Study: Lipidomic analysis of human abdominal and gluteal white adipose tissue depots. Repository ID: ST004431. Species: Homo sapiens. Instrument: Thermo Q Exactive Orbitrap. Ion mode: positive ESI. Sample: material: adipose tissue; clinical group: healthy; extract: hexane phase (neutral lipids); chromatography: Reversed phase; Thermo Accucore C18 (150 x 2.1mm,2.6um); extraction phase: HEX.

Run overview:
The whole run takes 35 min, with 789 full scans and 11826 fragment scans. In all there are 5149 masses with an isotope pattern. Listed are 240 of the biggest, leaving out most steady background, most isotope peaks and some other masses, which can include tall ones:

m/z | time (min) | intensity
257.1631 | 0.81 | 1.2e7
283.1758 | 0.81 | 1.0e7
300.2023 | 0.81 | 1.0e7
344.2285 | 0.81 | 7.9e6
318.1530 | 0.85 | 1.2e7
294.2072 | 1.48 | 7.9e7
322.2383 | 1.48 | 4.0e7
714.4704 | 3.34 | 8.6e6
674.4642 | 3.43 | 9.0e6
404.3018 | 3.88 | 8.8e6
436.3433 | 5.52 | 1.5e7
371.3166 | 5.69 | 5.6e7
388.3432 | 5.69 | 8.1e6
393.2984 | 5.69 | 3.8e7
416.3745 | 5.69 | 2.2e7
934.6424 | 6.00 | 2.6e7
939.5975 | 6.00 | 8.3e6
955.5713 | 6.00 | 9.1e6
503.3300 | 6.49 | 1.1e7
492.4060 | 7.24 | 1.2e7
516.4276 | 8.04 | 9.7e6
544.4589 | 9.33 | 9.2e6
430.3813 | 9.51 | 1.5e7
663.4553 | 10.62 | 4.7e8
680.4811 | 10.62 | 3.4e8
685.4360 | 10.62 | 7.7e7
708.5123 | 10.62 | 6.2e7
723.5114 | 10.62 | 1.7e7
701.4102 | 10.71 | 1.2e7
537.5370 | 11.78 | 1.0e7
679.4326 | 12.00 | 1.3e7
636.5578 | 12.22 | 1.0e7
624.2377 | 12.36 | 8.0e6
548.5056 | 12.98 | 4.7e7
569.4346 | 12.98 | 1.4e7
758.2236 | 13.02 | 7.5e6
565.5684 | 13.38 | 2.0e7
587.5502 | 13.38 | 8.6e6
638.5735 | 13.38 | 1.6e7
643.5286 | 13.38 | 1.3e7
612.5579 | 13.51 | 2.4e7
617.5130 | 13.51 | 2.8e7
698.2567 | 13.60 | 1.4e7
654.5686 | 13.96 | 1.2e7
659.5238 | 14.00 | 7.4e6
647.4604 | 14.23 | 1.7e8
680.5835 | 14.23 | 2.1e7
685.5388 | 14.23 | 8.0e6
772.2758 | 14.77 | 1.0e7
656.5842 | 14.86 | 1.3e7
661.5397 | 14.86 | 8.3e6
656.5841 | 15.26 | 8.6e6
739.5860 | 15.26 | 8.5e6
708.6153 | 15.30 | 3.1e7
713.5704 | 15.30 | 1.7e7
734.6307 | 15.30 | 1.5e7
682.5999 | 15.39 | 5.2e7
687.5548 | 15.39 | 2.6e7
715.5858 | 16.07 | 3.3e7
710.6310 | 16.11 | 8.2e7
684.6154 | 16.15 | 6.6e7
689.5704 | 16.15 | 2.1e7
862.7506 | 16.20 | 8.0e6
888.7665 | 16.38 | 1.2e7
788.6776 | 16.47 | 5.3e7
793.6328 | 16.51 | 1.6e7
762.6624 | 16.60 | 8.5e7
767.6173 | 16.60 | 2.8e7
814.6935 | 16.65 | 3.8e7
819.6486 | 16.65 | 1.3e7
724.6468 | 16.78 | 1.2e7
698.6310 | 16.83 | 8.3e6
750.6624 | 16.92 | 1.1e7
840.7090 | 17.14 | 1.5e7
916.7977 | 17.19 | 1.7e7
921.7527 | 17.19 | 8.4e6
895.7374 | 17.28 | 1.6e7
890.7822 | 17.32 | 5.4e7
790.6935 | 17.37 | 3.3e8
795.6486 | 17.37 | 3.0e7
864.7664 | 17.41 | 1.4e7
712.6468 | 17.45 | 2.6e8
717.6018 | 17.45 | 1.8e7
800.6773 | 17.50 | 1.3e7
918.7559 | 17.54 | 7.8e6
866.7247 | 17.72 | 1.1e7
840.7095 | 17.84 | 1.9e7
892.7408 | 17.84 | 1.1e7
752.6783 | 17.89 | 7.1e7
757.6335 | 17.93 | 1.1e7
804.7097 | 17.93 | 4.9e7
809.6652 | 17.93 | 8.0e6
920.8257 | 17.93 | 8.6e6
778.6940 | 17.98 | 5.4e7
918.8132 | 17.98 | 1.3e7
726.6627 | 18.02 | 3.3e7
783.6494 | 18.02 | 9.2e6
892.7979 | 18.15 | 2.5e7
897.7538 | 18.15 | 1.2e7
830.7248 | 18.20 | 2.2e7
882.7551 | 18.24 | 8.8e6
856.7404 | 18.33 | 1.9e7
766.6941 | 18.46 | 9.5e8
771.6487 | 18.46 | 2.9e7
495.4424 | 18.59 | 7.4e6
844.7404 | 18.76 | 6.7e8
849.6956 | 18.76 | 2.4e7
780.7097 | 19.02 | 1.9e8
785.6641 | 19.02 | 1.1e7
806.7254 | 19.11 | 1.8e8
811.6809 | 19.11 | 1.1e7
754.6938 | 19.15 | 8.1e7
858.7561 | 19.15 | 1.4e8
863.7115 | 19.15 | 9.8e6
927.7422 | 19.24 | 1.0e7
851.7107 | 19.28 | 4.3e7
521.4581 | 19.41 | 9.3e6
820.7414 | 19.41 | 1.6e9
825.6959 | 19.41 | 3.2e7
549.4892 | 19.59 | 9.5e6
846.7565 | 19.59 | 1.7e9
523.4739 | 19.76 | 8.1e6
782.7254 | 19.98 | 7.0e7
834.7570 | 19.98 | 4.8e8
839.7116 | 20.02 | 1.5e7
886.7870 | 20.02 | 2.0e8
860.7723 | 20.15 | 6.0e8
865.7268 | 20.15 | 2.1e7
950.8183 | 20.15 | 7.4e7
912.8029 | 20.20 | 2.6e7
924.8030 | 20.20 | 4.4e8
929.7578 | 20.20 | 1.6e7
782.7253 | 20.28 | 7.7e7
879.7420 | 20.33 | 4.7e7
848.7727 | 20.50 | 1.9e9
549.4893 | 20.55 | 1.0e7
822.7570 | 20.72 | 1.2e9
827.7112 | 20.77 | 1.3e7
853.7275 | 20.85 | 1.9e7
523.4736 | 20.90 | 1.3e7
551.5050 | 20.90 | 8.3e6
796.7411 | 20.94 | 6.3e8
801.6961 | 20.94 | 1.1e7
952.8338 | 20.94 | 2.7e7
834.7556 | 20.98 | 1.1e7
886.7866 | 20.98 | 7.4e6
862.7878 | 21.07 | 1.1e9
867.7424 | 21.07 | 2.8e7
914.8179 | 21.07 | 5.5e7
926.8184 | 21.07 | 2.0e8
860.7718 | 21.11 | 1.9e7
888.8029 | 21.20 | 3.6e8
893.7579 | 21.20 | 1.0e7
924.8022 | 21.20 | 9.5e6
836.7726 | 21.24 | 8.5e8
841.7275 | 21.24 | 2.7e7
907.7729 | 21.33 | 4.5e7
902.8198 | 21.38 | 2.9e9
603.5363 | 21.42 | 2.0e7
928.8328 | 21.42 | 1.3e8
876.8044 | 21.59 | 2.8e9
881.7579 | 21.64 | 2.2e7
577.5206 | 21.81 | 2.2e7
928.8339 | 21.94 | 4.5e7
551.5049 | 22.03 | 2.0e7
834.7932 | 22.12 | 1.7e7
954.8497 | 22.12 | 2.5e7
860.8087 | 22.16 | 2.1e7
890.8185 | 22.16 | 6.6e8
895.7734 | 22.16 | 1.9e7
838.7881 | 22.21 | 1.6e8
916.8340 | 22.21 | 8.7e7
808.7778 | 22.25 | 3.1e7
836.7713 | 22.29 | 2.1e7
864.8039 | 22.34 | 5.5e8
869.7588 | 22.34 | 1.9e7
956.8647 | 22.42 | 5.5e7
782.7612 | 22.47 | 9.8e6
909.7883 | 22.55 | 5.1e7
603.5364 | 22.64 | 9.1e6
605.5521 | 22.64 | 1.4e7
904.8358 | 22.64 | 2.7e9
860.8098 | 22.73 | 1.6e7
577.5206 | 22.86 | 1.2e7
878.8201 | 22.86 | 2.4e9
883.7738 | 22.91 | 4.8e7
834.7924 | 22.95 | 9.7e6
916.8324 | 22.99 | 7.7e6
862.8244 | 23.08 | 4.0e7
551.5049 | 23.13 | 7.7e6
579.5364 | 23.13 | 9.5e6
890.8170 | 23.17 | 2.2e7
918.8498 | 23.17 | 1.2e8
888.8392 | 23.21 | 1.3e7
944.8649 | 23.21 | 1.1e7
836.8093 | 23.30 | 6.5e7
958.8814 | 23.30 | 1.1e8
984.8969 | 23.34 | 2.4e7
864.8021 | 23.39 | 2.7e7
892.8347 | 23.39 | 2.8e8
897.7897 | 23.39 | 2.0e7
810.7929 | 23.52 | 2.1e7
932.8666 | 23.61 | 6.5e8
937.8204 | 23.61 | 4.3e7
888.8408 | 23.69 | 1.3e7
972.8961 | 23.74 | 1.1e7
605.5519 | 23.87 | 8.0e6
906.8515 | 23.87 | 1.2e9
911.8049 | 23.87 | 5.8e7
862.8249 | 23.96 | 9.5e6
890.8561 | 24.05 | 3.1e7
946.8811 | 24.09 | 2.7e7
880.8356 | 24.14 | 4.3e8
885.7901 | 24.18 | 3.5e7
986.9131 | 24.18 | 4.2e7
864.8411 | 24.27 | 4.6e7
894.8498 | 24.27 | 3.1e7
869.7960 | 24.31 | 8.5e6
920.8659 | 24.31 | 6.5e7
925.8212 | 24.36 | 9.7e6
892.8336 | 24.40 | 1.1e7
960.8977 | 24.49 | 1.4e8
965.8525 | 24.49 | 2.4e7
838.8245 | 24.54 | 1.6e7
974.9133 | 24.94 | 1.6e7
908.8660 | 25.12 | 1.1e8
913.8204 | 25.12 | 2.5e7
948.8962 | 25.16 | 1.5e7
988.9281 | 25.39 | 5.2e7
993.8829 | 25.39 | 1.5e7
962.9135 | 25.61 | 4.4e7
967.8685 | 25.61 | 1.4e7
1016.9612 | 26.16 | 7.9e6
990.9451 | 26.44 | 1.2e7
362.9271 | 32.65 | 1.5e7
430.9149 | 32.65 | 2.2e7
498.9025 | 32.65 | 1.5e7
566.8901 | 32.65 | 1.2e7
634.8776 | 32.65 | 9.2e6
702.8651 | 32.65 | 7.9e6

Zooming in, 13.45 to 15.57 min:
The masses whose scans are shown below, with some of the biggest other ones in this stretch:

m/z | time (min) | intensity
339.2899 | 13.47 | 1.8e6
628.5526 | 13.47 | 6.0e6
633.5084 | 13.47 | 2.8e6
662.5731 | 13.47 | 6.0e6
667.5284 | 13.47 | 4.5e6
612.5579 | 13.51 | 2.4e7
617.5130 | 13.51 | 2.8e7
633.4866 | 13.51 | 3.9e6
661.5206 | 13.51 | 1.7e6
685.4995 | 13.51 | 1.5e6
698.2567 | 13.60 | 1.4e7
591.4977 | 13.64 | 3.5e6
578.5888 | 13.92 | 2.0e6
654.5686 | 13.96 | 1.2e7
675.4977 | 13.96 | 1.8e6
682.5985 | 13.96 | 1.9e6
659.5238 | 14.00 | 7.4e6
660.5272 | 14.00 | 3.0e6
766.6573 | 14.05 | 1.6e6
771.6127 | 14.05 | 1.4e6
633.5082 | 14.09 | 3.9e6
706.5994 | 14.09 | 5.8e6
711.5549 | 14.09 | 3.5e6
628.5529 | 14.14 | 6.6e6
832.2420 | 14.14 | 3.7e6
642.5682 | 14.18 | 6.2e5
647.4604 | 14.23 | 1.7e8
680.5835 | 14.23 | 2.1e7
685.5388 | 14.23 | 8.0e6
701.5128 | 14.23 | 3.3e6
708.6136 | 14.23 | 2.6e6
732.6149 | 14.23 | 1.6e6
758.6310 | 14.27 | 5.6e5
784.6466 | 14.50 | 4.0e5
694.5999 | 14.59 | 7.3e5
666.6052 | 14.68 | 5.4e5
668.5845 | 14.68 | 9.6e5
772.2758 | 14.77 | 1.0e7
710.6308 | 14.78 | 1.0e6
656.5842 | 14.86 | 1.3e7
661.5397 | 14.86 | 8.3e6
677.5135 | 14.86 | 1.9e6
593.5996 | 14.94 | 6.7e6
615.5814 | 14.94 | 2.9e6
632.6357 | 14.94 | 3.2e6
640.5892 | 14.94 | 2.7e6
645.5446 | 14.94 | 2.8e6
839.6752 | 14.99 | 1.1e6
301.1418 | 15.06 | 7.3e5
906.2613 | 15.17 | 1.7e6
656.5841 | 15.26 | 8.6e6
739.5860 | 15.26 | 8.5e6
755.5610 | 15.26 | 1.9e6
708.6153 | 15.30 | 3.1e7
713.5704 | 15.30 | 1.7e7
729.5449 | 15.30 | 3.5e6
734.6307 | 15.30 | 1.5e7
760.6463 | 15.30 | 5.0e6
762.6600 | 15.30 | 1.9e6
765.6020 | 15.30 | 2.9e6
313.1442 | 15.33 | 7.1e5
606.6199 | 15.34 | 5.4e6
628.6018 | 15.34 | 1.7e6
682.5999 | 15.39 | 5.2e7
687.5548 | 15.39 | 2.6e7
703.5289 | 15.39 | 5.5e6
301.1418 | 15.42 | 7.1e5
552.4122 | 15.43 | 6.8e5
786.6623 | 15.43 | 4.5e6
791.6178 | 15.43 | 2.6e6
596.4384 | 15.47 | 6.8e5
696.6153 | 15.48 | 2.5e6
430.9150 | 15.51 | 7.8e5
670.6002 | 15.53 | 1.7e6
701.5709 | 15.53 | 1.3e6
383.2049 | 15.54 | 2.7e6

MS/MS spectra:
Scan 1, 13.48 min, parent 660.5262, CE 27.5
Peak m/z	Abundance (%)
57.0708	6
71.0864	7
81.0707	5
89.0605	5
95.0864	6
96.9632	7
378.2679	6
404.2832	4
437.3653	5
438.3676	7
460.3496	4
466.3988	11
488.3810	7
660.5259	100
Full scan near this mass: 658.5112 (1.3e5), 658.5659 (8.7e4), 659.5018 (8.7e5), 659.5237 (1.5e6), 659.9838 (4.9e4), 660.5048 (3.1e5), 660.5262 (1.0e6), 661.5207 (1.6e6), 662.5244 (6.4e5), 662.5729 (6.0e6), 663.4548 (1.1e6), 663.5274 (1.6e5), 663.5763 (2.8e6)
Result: Ion formula probably C39H72NaO6+. Likely class: Glycerolipids. What was isolated is the M+1 isotope of that ion.

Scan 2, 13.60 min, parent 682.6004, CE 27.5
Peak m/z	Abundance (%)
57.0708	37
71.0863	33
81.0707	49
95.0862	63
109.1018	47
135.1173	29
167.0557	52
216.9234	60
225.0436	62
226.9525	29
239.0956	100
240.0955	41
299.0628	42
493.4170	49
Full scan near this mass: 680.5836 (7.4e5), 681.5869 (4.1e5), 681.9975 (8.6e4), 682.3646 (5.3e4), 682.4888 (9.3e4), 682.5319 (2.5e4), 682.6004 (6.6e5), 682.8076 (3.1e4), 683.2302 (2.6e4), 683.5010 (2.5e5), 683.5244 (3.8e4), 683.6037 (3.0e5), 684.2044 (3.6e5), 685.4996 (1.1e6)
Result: Ion formula probably C41H80NO6+. The call may need more than this one scan.

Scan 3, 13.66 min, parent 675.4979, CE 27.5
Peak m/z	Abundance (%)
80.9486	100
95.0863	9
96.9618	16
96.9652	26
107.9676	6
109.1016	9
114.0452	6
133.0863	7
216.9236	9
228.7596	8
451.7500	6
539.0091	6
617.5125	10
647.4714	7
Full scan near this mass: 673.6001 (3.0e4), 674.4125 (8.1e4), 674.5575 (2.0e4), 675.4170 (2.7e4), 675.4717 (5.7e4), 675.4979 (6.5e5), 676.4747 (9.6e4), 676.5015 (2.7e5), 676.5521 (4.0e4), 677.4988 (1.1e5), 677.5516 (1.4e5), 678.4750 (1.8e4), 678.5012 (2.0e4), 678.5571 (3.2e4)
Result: Ion formula probably C39H72KO6+. This ion alone may not settle the call. Much of the strong signal is not assigned to this ion.

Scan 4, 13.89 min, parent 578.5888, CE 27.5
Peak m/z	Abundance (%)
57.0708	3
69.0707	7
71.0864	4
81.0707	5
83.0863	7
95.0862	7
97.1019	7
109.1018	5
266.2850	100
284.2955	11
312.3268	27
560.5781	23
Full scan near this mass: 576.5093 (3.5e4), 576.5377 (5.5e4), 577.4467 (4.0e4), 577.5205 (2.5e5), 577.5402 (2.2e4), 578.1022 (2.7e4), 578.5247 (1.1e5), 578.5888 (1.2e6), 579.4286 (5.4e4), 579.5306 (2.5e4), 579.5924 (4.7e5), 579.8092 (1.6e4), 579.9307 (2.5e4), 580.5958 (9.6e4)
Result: Composition C38H76NO2+; not identified further.
Peak assignments:
  69.0707 C5H9+
  81.0707 C6H9+
  83.0863 C6H11+
  95.0862 C7H11+
  97.1019 C7H13+
  109.1018 C8H13+
  266.2850 C18H36N+
  284.2955 C18H38NO+
  312.3268 C20H42NO+
  560.5781 C38H74NO+

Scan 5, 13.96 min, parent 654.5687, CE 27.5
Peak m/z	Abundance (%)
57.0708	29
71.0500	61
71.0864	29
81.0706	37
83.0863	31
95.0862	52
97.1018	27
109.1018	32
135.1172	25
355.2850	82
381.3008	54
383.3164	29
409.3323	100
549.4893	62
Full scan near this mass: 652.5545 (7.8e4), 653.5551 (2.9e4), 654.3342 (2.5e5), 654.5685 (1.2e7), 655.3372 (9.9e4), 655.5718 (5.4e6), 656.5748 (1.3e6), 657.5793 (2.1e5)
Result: This mass peaks at the same time as that of scan 3, and the two masses fit one molecule, C39H72O6, as [M+K]+ there and [M+NH4]+ here. triacylglycerol; TG 36:1; C39H72O6; [M+NH4]+.
Peak assignments:
  57.0708 C4H9+
  71.0500 C4H7O+
  71.0864 C5H11+
  81.0706 C6H9+
  83.0863 C6H11+
  95.0862 C7H11+
  97.1018 C7H13+
  109.1018 C8H13+
  381.3008 C23H41O4+
  409.3323 C25H45O4+
  549.4893 C35H65O4+

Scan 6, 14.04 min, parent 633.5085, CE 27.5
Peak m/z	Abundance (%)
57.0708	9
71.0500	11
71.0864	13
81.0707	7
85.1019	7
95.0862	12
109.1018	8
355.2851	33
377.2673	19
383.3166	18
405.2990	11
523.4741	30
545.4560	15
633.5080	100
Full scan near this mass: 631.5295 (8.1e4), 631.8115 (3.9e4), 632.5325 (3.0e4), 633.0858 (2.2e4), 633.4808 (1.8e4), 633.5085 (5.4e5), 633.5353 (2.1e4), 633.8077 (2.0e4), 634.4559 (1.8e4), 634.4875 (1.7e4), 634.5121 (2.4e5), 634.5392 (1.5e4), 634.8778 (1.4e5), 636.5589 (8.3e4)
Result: Ion C37H70NaO6+, likely [M+Na]+ of C37H70O6; structure open. Likely class: Glycerolipids.
Peak assignments:
  57.0708 C4H9+
  71.0500 C4H7O+
  71.0864 C5H11+
  81.0707 C6H9+
  85.1019 C6H13+
  95.0862 C7H11+
  109.1018 C8H13+
  355.2851 C19H40NaO4+
  377.2673 C21H38NaO4+
  383.3166 C23H43O4+
  405.2990 C23H42NaO4+
  545.4560 C33H62NaO4+
  633.5080 C37H70NaO6+ (precursor)

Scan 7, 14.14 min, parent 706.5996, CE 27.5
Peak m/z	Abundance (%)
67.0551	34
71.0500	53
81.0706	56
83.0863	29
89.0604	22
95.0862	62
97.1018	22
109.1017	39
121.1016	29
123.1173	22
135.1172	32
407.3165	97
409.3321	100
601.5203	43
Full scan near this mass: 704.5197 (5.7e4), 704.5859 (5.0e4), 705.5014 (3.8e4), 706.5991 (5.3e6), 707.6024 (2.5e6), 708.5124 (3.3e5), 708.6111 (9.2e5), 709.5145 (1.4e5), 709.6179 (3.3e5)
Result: Level 3: TG 40:3 | C43H76O6 | [M+NH4]+.
Peak assignments:
  67.0551 C5H7+
  71.0500 C4H7O+
  81.0706 C6H9+
  83.0863 C6H11+
  95.0862 C7H11+
  97.1018 C7H13+
  109.1017 C8H13+

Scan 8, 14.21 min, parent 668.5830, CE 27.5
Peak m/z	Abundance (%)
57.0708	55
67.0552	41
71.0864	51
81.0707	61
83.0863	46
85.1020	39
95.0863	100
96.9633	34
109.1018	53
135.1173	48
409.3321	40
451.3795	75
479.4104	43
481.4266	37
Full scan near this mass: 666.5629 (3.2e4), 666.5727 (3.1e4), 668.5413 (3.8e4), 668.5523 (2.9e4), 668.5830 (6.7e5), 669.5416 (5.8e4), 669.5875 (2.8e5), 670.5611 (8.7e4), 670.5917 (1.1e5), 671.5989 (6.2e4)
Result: triacylglycerol; TG 37:1; C40H74O6; [M+NH4]+. Sum composition; the individual chains are not resolved.
Peak assignments:
  57.0708 C4H9+
  67.0552 C5H7+
  71.0864 C5H11+
  81.0707 C6H9+
  83.0863 C6H11+
  85.1020 C6H13+
  95.0863 C7H11+
  109.1018 C8H13+
  451.3795 C28H51O4+
  481.4266 C30H57O4+

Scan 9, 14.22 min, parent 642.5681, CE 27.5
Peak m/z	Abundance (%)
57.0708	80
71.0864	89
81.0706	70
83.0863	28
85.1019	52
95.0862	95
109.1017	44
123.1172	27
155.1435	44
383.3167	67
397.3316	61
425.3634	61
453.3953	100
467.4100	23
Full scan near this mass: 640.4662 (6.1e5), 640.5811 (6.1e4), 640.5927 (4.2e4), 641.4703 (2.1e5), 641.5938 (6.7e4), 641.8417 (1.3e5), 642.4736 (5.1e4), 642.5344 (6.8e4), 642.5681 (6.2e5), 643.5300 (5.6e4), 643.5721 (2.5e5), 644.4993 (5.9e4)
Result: triacylglycerol; TG 35:0; C38H72O6; [M+NH4]+.
Peak assignments:
  57.0708 C4H9+
  71.0864 C5H11+
  81.0706 C6H9+
  83.0863 C6H11+
  85.1019 C6H13+
  95.0862 C7H11+
  109.1017 C8H13+
  155.1435 C10H19O+
  383.3167 C23H43O4+
  453.3953 C28H53O4+

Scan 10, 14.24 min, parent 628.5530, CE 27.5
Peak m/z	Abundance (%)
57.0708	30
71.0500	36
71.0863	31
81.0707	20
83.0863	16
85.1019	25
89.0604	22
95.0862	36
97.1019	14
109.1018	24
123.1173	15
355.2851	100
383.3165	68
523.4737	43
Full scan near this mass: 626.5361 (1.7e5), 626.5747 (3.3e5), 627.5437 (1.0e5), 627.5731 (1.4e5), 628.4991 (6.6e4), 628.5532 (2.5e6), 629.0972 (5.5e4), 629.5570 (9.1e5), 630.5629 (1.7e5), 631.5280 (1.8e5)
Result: Appears at about the same time as scan 6, and the two masses fit one molecule, C37H70O6, as [M+Na]+ there and [M+NH4]+ here. Level 3: TG 34:0 | C37H70O6 | [M+NH4]+.
Peak assignments:
  57.0708 C4H9+
  71.0500 C4H7O+
  71.0863 C5H11+
  81.0707 C6H9+
  83.0863 C6H11+
  85.1019 C6H13+
  95.0862 C7H11+
  97.1019 C7H13+
  109.1018 C8H13+
  383.3165 C23H43O4+
  523.4737 C33H63O4+

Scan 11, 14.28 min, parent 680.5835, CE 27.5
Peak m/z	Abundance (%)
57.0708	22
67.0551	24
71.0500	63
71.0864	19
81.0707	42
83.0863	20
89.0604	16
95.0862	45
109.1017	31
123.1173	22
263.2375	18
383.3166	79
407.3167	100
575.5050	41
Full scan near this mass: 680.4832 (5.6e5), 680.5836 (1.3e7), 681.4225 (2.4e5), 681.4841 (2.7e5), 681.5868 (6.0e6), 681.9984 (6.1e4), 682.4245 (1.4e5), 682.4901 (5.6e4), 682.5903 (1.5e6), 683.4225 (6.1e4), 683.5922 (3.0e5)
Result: Ion formula probably C41H78NO6+.
Peak assignments:
  57.0708 C4H9+
  67.0551 C5H7+
  71.0500 C4H7O+
  71.0864 C5H11+
  81.0707 C6H9+
  83.0863 C6H11+
  95.0862 C7H11+
  109.1017 C8H13+
  263.2375 C18H31O+
  383.3166 C23H43O4+
  407.3167 C25H43O4+
  575.5050 C37H67O4+

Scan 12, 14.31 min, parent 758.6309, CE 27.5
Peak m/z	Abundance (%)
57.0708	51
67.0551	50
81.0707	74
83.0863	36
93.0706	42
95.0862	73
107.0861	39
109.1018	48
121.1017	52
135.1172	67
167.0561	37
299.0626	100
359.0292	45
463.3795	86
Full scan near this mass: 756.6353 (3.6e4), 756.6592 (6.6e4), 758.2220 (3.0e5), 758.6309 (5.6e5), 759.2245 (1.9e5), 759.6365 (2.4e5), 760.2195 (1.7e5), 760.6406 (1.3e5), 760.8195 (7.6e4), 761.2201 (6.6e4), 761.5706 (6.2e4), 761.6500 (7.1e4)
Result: The ion is best explained as C47H84NO6+.
Peak assignments:
  57.0708 C4H9+
  67.0551 C5H7+
  81.0707 C6H9+
  83.0863 C6H11+
  93.0706 C7H9+
  95.0862 C7H11+
  107.0861 C8H11+
  109.1018 C8H13+
  167.0561 C5H11O6+
  463.3795 C29H51O4+

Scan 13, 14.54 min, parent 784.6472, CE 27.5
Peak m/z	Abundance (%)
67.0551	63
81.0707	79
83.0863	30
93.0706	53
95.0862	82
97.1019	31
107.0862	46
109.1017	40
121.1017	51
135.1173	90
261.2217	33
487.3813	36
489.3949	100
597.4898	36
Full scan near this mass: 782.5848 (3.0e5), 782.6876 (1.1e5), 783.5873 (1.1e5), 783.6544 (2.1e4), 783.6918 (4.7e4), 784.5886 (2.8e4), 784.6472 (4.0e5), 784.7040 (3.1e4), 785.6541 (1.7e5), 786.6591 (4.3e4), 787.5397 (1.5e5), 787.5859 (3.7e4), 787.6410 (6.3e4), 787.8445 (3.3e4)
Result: [M+NH4]+ of TG 46:6, C49H82O6 (rule-based lipid annotation).
Peak assignments:
  67.0551 C5H7+
  81.0707 C6H9+
  83.0863 C6H11+
  93.0706 C7H9+
  95.0862 C7H11+
  97.1019 C7H13+
  107.0862 C8H11+
  109.1017 C8H13+
  487.3813 C31H51O4+
  597.4898 C39H65O4+

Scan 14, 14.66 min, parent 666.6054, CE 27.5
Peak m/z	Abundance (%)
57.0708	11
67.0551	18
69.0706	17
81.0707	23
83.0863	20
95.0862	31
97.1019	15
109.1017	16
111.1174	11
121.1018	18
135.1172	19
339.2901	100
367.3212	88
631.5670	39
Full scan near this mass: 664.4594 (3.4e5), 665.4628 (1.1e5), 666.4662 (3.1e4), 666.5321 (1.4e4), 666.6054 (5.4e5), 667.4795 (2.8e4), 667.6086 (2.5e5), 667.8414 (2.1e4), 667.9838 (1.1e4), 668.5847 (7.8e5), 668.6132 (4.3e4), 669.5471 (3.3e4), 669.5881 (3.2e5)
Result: DG 18:1_20:1, C41H76O5, [M+NH4]+; diacylglycerol by its class-specific fragments. Chain lengths come from the fragments; sn-positions and double-bond positions are open.
Peak assignments:
  57.0708 C4H9+
  67.0551 C5H7+
  69.0706 C5H9+
  81.0707 C6H9+
  83.0863 C6H11+
  95.0862 C7H11+
  97.1019 C7H13+
  109.1017 C8H13+
  111.1174 C8H15+

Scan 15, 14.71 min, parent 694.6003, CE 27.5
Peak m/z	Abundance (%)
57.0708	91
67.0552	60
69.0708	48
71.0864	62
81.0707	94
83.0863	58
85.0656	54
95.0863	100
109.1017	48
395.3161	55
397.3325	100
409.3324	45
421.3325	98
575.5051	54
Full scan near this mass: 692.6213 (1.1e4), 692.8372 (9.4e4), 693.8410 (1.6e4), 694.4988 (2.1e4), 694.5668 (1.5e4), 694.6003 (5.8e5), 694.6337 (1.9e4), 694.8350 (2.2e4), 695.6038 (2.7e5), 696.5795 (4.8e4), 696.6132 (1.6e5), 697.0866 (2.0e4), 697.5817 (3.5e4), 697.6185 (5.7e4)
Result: Lipid: TG 39:2 (C42H76O6, [M+NH4]+).
Peak assignments:
  57.0708 C4H9+
  67.0552 C5H7+
  69.0708 C5H9+
  71.0864 C5H11+
  81.0707 C6H9+
  83.0863 C6H11+
  85.0656 C5H9O+
  95.0863 C7H11+
  109.1017 C8H13+
  397.3325 C24H45O4+
  409.3324 C25H45O4+
  421.3325 C26H45O4+
  575.5051 C37H67O4+

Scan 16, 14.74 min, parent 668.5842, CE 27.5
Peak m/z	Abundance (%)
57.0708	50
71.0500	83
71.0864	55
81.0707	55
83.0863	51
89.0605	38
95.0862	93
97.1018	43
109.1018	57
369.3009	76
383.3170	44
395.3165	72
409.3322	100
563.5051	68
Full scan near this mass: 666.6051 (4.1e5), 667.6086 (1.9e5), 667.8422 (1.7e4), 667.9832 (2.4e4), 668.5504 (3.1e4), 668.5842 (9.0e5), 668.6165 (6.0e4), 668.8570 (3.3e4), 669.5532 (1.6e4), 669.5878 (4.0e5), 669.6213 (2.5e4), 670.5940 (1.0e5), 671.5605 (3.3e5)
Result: Composition C40H78NO6+; not identified further. Likely class: Glycerolipids.
Peak assignments:
  57.0708 C4H9+
  71.0500 C4H7O+
  71.0864 C5H11+
  81.0707 C6H9+
  83.0863 C6H11+
  95.0862 C7H11+
  97.1018 C7H13+
  109.1018 C8H13+
  369.3009 C22H41O4+
  383.3170 C23H43O4+
  563.5051 C36H67O4+

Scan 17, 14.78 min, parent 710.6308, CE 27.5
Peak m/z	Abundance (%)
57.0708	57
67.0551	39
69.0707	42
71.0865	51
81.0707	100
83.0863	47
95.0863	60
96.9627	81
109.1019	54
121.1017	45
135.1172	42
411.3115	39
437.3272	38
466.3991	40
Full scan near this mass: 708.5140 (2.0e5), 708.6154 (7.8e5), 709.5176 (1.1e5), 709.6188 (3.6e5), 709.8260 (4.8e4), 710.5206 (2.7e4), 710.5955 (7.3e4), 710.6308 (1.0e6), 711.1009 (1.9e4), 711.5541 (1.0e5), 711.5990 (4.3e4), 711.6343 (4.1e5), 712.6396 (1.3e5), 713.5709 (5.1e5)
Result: Ion C43H84NO6+, likely [M+NH4]+ of C43H80O6; structure open. Likely class: Glycerolipids.
Peak assignments:
  57.0708 C4H9+
  67.0551 C5H7+
  69.0707 C5H9+
  71.0865 C5H11+
  81.0707 C6H9+
  83.0863 C6H11+
  95.0863 C7H11+
  109.1019 C8H13+
  411.3115 C24H43O5+

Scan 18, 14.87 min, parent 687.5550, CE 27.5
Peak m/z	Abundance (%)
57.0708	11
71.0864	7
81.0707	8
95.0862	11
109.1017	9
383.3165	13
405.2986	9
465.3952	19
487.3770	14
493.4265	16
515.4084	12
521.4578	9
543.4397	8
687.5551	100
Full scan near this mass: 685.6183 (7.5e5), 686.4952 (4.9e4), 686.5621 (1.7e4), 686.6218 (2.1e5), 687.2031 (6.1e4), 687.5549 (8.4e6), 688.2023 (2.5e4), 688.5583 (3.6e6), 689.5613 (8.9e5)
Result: Ion C41H76NaO6+, likely [M+Na]+ of C41H76O6; structure open. Likely class: Glycerolipids.
Peak assignments:
  57.0708 C4H9+
  71.0864 C5H11+
  81.0707 C6H9+
  95.0862 C7H11+
  109.1017 C8H13+
  405.2986 C23H42NaO4+
  487.3770 C29H52NaO4+
  515.4084 C31H56NaO4+
  543.4397 C33H60NaO4+
  687.5551 C41H76NaO6+ (precursor)

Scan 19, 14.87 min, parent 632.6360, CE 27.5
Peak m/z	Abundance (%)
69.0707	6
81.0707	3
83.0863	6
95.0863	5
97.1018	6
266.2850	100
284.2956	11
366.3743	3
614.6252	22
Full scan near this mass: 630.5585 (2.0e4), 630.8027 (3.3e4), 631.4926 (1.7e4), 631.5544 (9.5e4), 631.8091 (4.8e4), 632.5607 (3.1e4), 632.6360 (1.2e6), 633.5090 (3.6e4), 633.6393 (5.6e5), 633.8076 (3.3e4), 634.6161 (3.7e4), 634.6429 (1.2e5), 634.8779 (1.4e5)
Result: Composition C42H82NO2+; not identified further.
Peak assignments:
  69.0707 C5H9+
  83.0863 C6H11+
  95.0863 C7H11+
  97.1018 C7H13+
  266.2850 C18H36N+
  284.2956 C18H38NO+
  614.6252 C42H80NO+

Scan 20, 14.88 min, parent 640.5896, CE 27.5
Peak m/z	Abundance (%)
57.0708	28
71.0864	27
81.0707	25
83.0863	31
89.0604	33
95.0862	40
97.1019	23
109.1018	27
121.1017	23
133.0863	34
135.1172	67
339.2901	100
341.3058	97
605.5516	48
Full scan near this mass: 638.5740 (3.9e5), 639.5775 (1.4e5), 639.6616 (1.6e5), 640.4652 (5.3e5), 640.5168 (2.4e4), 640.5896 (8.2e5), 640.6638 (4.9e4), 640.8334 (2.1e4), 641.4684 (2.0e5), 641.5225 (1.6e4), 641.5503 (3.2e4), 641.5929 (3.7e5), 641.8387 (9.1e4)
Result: [M+NH4]+ of DG 18:0_18:1, C39H74O5 (rule-based lipid annotation).
Peak assignments:
  57.0708 C4H9+
  71.0864 C5H11+
  81.0707 C6H9+
  83.0863 C6H11+
  95.0862 C7H11+
  97.1019 C7H13+
  109.1018 C8H13+
  341.3058 C21H41O3+

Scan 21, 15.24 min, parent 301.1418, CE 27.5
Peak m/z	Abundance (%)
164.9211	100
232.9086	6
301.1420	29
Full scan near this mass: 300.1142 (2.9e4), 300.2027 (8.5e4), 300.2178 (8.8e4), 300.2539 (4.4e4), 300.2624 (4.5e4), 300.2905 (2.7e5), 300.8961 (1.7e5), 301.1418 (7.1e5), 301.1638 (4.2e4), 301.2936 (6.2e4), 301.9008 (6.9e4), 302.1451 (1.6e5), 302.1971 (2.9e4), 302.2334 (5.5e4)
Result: Composition C16H22NaO4+; not identified further. This ion alone may not settle the call. Much of the strong signal is not assigned to this ion.

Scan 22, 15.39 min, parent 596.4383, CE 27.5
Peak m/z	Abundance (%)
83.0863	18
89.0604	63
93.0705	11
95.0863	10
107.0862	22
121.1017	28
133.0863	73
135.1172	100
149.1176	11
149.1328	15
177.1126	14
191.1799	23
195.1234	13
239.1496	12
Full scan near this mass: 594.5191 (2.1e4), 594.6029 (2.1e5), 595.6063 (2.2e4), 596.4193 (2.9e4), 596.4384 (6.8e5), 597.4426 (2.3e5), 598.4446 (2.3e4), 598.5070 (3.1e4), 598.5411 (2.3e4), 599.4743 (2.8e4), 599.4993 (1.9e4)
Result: Ion formula probably C30H62NO10+.
Peak assignments:
  83.0863 C6H11+
  89.0604 C4H9O2+
  93.0705 C7H9+
  95.0863 C7H11+
  107.0862 C8H11+
  133.0863 C6H13O3+
  177.1126 C8H17O4+
  191.1799 C14H23+
  195.1234 C8H19O5+
  239.1496 C10H23O6+

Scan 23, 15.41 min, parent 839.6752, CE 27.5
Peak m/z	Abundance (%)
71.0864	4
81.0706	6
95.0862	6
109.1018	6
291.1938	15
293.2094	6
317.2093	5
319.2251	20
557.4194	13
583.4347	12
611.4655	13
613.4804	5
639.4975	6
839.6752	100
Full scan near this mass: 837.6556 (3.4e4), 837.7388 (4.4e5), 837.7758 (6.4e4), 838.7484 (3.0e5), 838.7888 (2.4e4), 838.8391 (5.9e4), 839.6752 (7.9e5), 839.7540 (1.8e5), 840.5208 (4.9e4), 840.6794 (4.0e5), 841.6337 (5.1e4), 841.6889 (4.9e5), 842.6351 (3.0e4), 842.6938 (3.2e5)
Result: Composition C51H92NaO7+; not identified further.
Peak assignments:
  71.0864 C5H11+
  81.0706 C6H9+
  95.0862 C7H11+
  109.1018 C8H13+
  291.1938 C16H28NaO3+
  293.2094 C16H30NaO3+
  557.4194 C33H58NaO5+
  583.4347 C35H60NaO5+
  639.4975 C39H68NaO5+
  839.6752 C51H92NaO7+ (precursor)

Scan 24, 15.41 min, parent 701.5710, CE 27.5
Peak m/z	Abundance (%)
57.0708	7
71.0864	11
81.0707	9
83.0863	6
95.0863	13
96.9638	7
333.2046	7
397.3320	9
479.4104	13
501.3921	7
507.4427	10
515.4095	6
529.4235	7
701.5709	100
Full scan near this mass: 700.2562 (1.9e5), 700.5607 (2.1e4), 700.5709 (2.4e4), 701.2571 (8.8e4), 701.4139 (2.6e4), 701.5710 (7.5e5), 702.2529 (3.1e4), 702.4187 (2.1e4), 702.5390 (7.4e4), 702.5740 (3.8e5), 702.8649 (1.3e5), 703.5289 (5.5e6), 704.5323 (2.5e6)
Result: Ion formula probably C42H78NaO6+.
Peak assignments:
  57.0708 C4H9+
  71.0864 C5H11+
  81.0707 C6H9+
  83.0863 C6H11+
  95.0863 C7H11+
  333.2046 C18H30NaO4+
  397.3320 C22H46NaO4+
  479.4104 C28H56NaO4+
  515.4095 C31H56NaO4+
  701.5709 C42H78NaO6+ (precursor)

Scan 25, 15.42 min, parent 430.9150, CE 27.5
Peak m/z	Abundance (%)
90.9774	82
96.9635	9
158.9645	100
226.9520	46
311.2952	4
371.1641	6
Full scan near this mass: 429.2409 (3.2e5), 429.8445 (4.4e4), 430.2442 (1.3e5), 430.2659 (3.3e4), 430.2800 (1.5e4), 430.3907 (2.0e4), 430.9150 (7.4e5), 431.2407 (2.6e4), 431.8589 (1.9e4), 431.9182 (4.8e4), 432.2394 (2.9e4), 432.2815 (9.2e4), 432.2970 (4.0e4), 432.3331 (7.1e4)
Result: Reads as salt cluster ion.

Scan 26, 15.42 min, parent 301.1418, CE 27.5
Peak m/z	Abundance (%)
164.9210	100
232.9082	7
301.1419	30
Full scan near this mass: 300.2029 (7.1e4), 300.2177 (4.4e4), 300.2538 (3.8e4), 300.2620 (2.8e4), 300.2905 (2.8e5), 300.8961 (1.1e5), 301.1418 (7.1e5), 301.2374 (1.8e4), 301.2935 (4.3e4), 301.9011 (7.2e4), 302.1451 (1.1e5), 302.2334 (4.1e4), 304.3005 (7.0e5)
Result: Composition C16H22NaO4+; not identified further. This ion alone may not settle the call. Much of the strong signal is not assigned to this ion.

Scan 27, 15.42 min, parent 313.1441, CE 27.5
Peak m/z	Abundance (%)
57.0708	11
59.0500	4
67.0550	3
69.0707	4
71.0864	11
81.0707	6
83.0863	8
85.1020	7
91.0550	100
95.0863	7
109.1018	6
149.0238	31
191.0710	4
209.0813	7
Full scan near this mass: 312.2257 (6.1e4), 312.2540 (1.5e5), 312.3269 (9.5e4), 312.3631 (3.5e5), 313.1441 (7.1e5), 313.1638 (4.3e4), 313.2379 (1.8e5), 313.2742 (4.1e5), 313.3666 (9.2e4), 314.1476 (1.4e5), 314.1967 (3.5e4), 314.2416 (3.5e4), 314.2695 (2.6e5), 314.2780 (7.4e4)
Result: Likely Benzyl butyl phthalate, CCCCOC(=O)c1ccccc1C(=O)OCc1ccccc1 or a close isomer (C19H20O4, [M+H]+). Likely class: Benzene and substituted derivatives. The spectrum may be mixed.
Peak assignments:
  57.0708 C4H9+
  69.0707 C5H9+
  71.0864 C5H11+
  81.0707 C6H9+
  83.0863 C6H11+
  85.1020 C6H13+
  91.0550 C7H7+
  95.0863 C7H11+
  109.1018 C8H13+
  149.0238 C8H5O3+
  191.0710 C11H11O3+
  209.0813 C11H13O4+

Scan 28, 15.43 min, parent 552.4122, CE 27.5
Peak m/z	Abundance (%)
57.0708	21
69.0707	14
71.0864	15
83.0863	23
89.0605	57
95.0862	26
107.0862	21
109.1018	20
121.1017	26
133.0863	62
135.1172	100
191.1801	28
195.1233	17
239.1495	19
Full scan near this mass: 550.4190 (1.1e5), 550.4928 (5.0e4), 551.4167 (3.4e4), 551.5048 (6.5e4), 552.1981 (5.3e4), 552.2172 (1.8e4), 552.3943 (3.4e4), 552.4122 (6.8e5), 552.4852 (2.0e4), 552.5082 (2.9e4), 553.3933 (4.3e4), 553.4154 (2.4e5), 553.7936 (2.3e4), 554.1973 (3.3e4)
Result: Ion formula probably C28H58NO9+.
Peak assignments:
  57.0708 C4H9+
  69.0707 C5H9+
  71.0864 C5H11+
  83.0863 C6H11+
  89.0605 C4H9O2+
  95.0862 C7H11+
  107.0862 C8H11+
  109.1018 C8H13+
  133.0863 C6H13O3+
  191.1801 C14H23+
  195.1233 C8H19O5+
  239.1495 C10H23O6+

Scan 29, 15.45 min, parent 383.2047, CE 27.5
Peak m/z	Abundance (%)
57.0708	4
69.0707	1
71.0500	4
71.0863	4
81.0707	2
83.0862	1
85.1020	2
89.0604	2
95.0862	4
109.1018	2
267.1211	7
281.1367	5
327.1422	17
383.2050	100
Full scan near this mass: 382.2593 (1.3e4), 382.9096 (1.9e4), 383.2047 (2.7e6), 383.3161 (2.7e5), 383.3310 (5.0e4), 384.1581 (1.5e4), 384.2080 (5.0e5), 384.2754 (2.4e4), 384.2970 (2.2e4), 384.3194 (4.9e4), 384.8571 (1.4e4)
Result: [M+Na]+ of C18H32O7, probably Tributyl citrate, CCCCOC(=O)CC(O)(CC(=O)OCCCC)C(=O)OCCCC. Likely class: Carboxylic acids and derivatives.
Ranked candidates for C18H32O7 [M+Na]+:
  Tributyl citrate, CCCCOC(=O)CC(O)(CC(=O)OCCCC)C(=O)OCCCC, p=0.85
  tris(2-methylpropyl) 2-hydroxypropane-1,2,3-tricarboxylate, CC(C)COC(=O)CC(O)(CC(=O)OCC(C)C)C(=O)OCC(C)C, p=0.06
  something else, p=0.09
Peak assignments:
  57.0708 C4H9+ from *CCCC
  69.0707 C5H9+
  71.0500 C4H7O+
  71.0863 C5H11+
  81.0707 C6H9+
  83.0862 C6H11+
  85.1020 C6H13+
  89.0604 C4H9O2+
  95.0862 C7H11+
  109.1018 C8H13+
  267.1211 C12H20NaO5+
  281.1367 C13H22NaO5+
  327.1422 C14H24NaO7+
  383.2050 C18H32NaO7+ (precursor)

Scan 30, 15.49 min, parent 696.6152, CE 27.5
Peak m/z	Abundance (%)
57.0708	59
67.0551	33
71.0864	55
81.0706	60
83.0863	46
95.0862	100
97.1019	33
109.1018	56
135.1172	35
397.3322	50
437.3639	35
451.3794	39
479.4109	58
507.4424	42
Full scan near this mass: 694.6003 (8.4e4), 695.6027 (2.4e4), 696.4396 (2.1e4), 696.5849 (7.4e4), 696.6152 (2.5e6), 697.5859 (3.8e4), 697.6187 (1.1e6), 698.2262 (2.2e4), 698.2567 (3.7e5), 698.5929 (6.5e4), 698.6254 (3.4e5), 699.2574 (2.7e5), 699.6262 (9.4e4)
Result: Level 3: TG 39:1 | C42H78O6 | [M+NH4]+. Sum composition; the individual chains are not resolved.
Peak assignments:
  57.0708 C4H9+
  67.0551 C5H7+
  71.0864 C5H11+
  81.0706 C6H9+
  83.0863 C6H11+
  95.0862 C7H11+
  97.1019 C7H13+
  109.1018 C8H13+
  397.3322 C24H45O4+
  437.3639 C27H49O4+
  451.3794 C28H51O4+
  479.4109 C30H55O4+
  507.4424 C32H59O4+

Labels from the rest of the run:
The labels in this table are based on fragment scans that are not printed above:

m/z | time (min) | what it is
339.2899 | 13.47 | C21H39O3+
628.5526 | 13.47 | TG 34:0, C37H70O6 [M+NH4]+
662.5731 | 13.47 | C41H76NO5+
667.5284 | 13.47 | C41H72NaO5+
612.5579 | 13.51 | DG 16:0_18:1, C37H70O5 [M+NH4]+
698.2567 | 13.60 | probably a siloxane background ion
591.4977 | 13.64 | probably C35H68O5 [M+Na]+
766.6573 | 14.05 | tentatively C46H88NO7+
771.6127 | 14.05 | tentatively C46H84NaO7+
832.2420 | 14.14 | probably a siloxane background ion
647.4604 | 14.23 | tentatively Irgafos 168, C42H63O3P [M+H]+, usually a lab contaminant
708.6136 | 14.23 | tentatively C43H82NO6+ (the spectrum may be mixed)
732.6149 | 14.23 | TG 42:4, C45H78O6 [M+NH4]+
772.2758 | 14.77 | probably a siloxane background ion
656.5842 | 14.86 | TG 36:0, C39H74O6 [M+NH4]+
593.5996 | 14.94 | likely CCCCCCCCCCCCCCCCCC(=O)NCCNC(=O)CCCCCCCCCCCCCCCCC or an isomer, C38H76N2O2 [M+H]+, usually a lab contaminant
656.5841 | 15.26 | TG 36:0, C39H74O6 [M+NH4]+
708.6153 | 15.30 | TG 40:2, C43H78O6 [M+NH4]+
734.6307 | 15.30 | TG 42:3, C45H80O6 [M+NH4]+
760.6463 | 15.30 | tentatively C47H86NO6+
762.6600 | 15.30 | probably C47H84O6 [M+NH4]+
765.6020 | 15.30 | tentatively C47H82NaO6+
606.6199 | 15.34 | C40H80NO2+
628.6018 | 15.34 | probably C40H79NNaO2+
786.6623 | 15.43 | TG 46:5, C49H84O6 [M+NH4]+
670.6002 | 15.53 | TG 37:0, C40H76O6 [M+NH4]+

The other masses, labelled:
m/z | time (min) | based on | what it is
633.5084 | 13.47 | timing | probably [M+Na]+ of the molecule that gives 628.5526 (TG 34:0)
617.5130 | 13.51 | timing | probably [M+Na]+ of the molecule that gives 612.5579 (DG 16:0_18:1)
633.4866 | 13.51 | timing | probably [M+K]+ of the molecule that gives 612.5579 (DG 16:0_18:1)
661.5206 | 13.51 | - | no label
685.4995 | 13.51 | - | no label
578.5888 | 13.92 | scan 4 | C38H76NO2+
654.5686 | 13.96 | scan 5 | TG 36:1, C39H72O6 [M+NH4]+
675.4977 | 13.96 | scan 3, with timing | probably [M+K]+ of the molecule that gives 654.5686 (TG 36:1)
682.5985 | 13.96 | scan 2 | tentatively C41H80NO6+
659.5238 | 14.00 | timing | probably [M+Na]+ of the molecule that gives 654.5686 (TG 36:1)
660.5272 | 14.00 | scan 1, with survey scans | probably an isotope peak of 659.5238
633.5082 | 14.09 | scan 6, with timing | probably [M+Na]+ of the molecule that gives 628.5529 (TG 34:0)
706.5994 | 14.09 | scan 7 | TG 40:3, C43H76O6 [M+NH4]+
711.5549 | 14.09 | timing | probably [M+Na]+ of the molecule that gives 706.5994 (TG 40:3)
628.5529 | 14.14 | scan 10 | TG 34:0, C37H70O6 [M+NH4]+
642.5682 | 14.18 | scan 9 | TG 35:0, C38H72O6 [M+NH4]+
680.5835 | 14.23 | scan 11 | tentatively C41H78NO6+, which with 685.5388 and 701.5128 fits [M+NH4]+ of C41H74O6
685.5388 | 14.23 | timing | probably [M+Na]+ of the molecule that gives 680.5835 (tentatively C41H74O6)
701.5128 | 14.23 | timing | probably [M+K]+ of the molecule that gives 680.5835 (tentatively C41H74O6)
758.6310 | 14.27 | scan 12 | C47H84NO6+
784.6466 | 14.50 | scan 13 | TG 46:6, C49H82O6 [M+NH4]+
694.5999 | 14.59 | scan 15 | TG 39:2, C42H76O6 [M+NH4]+
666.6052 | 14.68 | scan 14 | DG 18:1_20:1, C41H76O5 [M+NH4]+
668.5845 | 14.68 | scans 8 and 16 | TG 37:1, C40H74O6 [M+NH4]+
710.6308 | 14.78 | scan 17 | probably C43H80O6 [M+NH4]+
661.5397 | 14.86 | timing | probably [M+Na]+ of the molecule that gives 656.5842 (TG 36:0)
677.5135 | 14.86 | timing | probably [M+K]+ of the molecule that gives 656.5842 (TG 36:0)
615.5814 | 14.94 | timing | probably [M+Na]+ of the molecule that gives 593.5996 (C38H76N2O2), usually a lab contaminant
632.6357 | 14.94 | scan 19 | C42H82NO2+
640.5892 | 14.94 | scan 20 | DG 18:0_18:1, C39H74O5 [M+NH4]+
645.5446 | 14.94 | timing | probably [M+Na]+ of the molecule that gives 640.5892 (DG 18:0_18:1)
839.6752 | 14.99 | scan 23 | C51H92NaO7+
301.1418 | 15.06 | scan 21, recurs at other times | probably C16H22NaO4+ (the spectrum may be mixed) (perhaps background, or a peak's tail)
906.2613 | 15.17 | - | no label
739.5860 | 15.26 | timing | probably [M+Na]+ of the molecule that gives 734.6307 (TG 42:3)
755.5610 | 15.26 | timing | probably [M+K]+ of the molecule that gives 734.6307 (TG 42:3)
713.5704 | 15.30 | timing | probably [M+Na]+ of the molecule that gives 708.6153 (TG 40:2)
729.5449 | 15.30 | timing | probably [M+K]+ of the molecule that gives 708.6153 (TG 40:2)
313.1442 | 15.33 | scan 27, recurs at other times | likely Benzyl butyl phthalate or an isomer, C19H20O4 [M+H]+ (the spectrum may be mixed), usually a lab contaminant (perhaps background, or a peak's tail)
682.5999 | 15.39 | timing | probably [M+NH4]+ of the molecule that gives 687.5548 (C41H76O6)
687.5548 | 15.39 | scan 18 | probably C41H76O6 [M+Na]+
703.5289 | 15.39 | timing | probably [M+K]+ of the molecule that gives 687.5548 (C41H76O6)
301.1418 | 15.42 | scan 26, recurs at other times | probably C16H22NaO4+ (the spectrum may be mixed) (perhaps background, or a peak's tail)
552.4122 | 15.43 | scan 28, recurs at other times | tentatively C28H58NO9+ (perhaps background, or a peak's tail)
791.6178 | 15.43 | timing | probably [M+Na]+ of the molecule that gives 786.6623 (TG 46:5)
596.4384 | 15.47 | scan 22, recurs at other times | tentatively C30H62NO10+ (perhaps background, or a peak's tail)
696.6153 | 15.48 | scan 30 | TG 39:1, C42H78O6 [M+NH4]+
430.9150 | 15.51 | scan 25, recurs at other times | probably a salt cluster ion (perhaps background, or a peak's tail)
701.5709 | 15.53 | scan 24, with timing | probably [M+Na]+ of the molecule that gives 696.6153 (TG 39:1)
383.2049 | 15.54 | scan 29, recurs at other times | likely Tributyl citrate, C18H32O7 [M+Na]+, usually a lab contaminant (perhaps background, or a peak's tail)

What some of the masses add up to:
- At 13.47 min, 2 masses probably come from one molecule, TG 34:0 (C37H70O6): 628.5526 [M+NH4]+ and 633.5084 [M+Na]+.
- At 13.51 min, 3 masses probably come from one molecule, DG 16:0_18:1 (C37H70O5): 612.5579 [M+NH4]+, 617.5130 [M+Na]+ and 633.4866 [M+K]+.
- At 13.96 min, 3 masses probably come from one molecule, TG 36:1 (C39H72O6): 654.5686 [M+NH4]+, 659.5238 [M+Na]+ and 675.4977 [M+K]+.
- At 14.09 min, 2 masses probably come from one molecule, TG 40:3 (C43H76O6): 706.5994 [M+NH4]+ and 711.5549 [M+Na]+.
- At 14.14 min, 2 masses probably come from one molecule, TG 34:0 (C37H70O6): 628.5529 [M+NH4]+ and 633.5082 [M+Na]+.
- At 14.23 min, 3 masses probably come from one molecule, C41H74O6: 680.5835 [M+NH4]+, 685.5388 [M+Na]+ and 701.5128 [M+K]+.
- At 14.86 min, 3 masses probably come from one molecule, TG 36:0 (C39H74O6): 656.5842 [M+NH4]+, 661.5397 [M+Na]+ and 677.5135 [M+K]+.
- At 14.94 min, 2 masses probably come from one molecule, DG 18:0_18:1 (C39H74O5): 640.5892 [M+NH4]+ and 645.5446 [M+Na]+.
- At 14.94 min, 2 masses probably come from one molecule, likely CCCCCCCCCCCCCCCCCC(=O)NCCNC(=O)CCCCCCCCCCCCCCCCC or an isomer (C38H76N2O2), usually a lab contaminant: 593.5996 [M+H]+ and 615.5814 [M+Na]+.
- At 15.30 min, 3 masses probably come from one molecule, TG 40:2 (C43H78O6): 708.6153 [M+NH4]+, 713.5704 [M+Na]+ and 729.5449 [M+K]+.
- At 15.30 min, 3 masses probably come from one molecule, TG 42:3 (C45H80O6): 734.6307 [M+NH4]+, 739.5860 [M+Na]+ and 755.5610 [M+K]+.
- At 15.39 min, 3 masses probably come from one molecule, C41H76O6: 687.5548 [M+Na]+, 682.5999 [M+NH4]+ and 703.5289 [M+K]+.
- At 15.43 min, 2 masses probably come from one molecule, TG 46:5 (C49H84O6): 786.6623 [M+NH4]+ and 791.6178 [M+Na]+.
- At 15.48 min, 2 masses probably come from one molecule, TG 39:1 (C42H78O6): 696.6153 [M+NH4]+ and 701.5709 [M+Na]+.